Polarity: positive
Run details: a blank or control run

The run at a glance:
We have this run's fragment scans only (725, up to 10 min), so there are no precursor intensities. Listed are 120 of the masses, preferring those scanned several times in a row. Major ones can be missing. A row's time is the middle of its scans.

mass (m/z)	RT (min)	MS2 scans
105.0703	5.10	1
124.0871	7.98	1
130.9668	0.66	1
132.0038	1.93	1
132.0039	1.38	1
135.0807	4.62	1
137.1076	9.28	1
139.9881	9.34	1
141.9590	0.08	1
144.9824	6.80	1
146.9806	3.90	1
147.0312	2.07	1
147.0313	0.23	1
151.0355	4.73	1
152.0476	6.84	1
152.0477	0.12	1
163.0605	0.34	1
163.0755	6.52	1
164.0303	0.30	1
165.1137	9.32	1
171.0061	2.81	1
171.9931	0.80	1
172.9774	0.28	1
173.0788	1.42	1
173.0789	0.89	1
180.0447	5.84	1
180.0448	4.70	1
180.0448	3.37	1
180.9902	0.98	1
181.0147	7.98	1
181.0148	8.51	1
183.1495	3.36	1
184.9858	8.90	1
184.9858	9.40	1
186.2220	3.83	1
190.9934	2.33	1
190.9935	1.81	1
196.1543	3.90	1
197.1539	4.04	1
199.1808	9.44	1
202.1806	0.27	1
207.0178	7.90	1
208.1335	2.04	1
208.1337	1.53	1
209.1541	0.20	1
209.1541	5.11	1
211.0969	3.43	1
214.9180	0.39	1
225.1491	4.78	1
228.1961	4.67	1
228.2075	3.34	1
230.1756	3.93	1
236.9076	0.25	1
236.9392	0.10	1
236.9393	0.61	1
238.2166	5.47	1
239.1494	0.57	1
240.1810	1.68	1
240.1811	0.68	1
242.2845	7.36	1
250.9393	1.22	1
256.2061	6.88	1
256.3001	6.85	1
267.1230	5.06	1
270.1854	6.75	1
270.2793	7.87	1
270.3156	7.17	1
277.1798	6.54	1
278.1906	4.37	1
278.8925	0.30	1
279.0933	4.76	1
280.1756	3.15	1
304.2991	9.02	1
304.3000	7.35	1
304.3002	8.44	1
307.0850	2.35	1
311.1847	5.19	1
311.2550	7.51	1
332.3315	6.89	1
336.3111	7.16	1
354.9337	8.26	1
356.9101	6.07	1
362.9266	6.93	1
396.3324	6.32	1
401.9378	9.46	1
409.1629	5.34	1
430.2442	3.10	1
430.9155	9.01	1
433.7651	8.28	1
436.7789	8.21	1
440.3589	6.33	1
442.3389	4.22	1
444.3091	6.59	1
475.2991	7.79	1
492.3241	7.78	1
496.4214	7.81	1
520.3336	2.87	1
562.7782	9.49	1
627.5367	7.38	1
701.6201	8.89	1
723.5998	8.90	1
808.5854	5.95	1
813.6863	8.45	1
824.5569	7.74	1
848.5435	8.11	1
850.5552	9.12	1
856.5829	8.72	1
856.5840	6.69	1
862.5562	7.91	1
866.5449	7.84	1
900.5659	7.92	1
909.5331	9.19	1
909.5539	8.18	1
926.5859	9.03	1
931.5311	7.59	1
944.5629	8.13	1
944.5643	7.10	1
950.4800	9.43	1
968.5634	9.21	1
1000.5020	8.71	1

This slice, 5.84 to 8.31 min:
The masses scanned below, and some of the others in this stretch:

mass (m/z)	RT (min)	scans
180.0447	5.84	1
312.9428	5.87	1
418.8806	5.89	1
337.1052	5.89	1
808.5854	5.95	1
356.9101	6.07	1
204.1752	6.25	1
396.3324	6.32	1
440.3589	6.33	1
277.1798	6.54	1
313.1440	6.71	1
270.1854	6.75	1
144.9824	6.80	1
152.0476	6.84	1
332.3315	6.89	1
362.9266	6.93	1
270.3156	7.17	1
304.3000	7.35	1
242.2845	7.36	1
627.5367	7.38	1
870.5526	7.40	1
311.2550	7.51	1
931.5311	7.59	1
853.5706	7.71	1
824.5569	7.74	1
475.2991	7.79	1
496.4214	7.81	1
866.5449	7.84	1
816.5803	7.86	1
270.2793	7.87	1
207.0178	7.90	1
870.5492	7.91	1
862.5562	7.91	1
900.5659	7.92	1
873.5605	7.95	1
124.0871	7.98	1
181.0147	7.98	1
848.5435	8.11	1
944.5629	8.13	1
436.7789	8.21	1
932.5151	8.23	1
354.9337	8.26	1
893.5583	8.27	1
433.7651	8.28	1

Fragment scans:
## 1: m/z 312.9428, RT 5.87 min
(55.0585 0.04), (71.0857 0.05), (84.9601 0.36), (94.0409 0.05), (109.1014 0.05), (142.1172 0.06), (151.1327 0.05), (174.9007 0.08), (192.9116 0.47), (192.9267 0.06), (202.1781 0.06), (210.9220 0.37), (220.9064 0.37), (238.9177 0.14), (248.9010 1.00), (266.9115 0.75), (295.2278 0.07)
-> Reads as inorganic or metal-containing ion.

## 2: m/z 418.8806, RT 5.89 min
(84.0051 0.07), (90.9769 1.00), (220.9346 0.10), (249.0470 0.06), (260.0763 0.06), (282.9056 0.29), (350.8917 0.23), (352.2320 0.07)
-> Reads as inorganic or metal-containing ion.

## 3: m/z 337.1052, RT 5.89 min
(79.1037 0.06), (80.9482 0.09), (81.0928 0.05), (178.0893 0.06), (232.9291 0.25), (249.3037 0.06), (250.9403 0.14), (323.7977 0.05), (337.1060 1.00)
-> Ion formula probably C18H18NaO5+. A better scan would help confirm this.

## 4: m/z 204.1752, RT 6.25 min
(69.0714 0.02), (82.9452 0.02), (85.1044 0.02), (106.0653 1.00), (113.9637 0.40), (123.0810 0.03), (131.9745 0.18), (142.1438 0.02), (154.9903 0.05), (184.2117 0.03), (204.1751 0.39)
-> Composition C14H22N+; not identified further.
Peaks: 106.0653 C7H8N+; 204.1751 precursor

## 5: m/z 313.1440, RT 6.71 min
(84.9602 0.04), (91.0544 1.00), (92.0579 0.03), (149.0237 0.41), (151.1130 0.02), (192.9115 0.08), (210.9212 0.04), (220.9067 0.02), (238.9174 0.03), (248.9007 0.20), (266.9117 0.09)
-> Benzyl butyl phthalate, CCCCOC(=O)c1ccccc1C(=O)OCc1ccccc1 or a close isomer (C19H20O4, [M+H]+).
Peaks: 91.0544 C7H7+; 149.0237 C8H5O3+

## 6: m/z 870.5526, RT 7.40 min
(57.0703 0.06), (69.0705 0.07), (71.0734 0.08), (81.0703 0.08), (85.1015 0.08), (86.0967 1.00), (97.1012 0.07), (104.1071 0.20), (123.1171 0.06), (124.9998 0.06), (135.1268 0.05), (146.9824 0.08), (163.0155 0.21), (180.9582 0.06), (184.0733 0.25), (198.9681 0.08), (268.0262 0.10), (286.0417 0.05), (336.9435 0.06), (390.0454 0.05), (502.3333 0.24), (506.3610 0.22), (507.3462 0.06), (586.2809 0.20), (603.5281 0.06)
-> Formula: undetermined. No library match.

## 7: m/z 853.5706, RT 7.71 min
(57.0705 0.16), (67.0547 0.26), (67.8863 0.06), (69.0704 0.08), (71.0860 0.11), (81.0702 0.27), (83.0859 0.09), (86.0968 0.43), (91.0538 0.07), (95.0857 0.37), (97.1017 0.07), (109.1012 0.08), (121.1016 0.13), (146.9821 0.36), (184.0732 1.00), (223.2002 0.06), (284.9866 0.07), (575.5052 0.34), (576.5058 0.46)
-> Ion formula probably C46H82N2O10P+.
Peaks: 57.0705 C4H9+; 67.0547 C5H7+; 69.0704 C5H9+; 71.0860 C5H11+; 81.0702 C6H9+; 83.0859 C6H11+; 86.0968 C5H12N+; 91.0538 C7H7+; 95.0857 C7H11+; 97.1017 C7H13+; 109.1012 C8H13+; 121.1016 C9H13+; 184.0732 C5H15NO4P+

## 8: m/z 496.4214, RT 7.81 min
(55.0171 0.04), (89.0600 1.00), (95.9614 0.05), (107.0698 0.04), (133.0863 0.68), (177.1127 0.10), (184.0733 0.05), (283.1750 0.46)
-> Likely formula C26H54O7 ([M+NH4]+, ion C26H58NO7+).
Peaks: 107.0698 C4H11O3+; 283.1750 C12H27O7+

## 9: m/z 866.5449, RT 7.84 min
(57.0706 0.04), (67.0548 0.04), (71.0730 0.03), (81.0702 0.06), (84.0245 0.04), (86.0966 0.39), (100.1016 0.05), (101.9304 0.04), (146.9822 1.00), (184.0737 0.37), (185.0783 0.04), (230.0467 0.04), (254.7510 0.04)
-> Formula: undetermined. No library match.

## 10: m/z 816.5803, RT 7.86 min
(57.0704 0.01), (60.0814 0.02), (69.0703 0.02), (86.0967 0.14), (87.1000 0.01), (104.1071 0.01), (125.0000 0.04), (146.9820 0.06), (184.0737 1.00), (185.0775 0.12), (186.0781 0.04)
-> Ion formula probably C44H83NO10P+.
Peaks: 86.0967 C5H12N+; 184.0737 C5H15NO4P+

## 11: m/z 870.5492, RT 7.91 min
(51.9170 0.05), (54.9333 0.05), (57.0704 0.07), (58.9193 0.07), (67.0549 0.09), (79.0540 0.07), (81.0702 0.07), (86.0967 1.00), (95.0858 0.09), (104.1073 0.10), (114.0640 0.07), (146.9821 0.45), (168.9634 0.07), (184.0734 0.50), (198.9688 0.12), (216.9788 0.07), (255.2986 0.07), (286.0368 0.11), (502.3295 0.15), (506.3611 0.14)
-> Ion formula probably C46H81NO12P+. A better scan would help confirm this.
Ranked candidates for C46H81NO12P [M+H]+: 9% CCCCCC(O)C=CC1C(=O)CC(O)C1CCCCCCC(=O)OC(COC(=O)CCCCCCCCc1oc(CCC)c(C)c1C)COP(=O)(O)OCC[N+](C)(C)C; 5% CCCCCC(O)C=CC1C(=O)CC(O)C1CCCCCCC(=O)OCC(COP(=O)(O)OCC[N+](C)(C)C)OC(=O)CCCCCCCCc1oc(CCC)c(C)c1C; 86% something else
Peaks: 57.0704 C4H9+; 67.0549 C5H7+; 79.0540 C6H7+; 81.0702 C6H9+; 86.0967 C5H12N+; 95.0858 C7H11+; 104.1073 C5H14NO+; 184.0734 C5H15NO4P+; 286.0368 C14H8NO6+; 502.3295 C26H49NO6P+; 506.3611 C26H53NO6P+

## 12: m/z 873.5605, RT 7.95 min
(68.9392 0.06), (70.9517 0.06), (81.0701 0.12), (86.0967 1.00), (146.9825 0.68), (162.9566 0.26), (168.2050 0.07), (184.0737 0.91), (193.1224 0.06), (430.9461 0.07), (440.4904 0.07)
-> Formula: undetermined. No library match.

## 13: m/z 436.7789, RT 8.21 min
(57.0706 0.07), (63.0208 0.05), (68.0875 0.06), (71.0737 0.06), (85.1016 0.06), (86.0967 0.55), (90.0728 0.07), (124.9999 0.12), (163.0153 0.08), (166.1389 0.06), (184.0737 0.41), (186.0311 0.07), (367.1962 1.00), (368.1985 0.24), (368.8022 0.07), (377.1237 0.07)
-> Formula: undetermined. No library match.

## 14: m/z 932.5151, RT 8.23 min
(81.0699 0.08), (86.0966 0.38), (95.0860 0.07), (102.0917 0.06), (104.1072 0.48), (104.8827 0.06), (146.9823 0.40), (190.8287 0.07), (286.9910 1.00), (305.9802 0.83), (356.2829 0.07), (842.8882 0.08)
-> Formula: undetermined. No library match.

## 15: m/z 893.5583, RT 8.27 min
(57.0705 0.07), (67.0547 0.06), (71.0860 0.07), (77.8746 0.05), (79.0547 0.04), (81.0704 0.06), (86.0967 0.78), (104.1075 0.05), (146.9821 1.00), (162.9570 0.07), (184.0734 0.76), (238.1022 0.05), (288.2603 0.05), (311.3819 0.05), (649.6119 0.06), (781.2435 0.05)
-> Formula: undetermined. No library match.

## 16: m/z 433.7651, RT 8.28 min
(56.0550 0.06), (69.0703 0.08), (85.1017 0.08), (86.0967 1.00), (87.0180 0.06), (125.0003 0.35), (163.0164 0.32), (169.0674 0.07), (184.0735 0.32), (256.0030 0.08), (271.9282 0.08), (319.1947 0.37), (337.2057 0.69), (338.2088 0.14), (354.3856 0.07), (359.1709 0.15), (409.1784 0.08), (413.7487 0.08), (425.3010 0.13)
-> Formula: undetermined. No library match.

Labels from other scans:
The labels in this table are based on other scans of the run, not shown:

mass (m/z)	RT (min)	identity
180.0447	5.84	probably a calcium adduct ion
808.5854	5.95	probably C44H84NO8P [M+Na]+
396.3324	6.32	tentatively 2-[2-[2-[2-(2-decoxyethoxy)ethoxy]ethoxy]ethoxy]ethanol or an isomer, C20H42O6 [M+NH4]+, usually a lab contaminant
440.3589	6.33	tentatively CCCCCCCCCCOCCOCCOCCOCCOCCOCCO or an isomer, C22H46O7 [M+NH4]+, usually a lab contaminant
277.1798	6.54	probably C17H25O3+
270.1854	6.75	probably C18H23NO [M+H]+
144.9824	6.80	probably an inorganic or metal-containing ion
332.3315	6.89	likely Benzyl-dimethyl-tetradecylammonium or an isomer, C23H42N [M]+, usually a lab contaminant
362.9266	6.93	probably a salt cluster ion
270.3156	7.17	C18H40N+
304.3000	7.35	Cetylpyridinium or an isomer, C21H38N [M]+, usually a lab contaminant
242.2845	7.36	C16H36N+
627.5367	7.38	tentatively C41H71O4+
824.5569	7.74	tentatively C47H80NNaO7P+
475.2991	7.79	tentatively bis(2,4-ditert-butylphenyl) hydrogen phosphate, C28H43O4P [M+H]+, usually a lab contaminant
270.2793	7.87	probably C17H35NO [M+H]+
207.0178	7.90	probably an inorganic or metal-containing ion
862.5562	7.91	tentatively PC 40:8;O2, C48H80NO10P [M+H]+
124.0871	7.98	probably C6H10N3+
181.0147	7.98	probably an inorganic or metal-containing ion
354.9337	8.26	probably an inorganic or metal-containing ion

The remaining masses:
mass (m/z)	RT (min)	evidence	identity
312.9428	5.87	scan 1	probably an inorganic or metal-containing ion
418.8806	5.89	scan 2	probably an inorganic or metal-containing ion
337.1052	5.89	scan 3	tentatively C18H18NaO5+
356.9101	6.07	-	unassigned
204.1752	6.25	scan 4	C14H22N+
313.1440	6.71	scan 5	Benzyl butyl phthalate or an isomer, C19H20O4 [M+H]+, usually a lab contaminant
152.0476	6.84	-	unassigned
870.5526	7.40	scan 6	unassigned
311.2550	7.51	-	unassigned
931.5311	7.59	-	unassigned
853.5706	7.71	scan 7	tentatively C46H82N2O10P+
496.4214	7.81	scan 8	probably C26H54O7 [M+NH4]+
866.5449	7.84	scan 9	unassigned
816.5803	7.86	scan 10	tentatively C44H83NO10P+
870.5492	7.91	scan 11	tentatively C46H81NO12P+
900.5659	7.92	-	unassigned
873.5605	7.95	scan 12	unassigned
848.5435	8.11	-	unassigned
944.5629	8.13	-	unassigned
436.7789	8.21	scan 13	unassigned
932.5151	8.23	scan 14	unassigned
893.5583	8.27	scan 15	unassigned
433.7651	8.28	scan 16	unassigned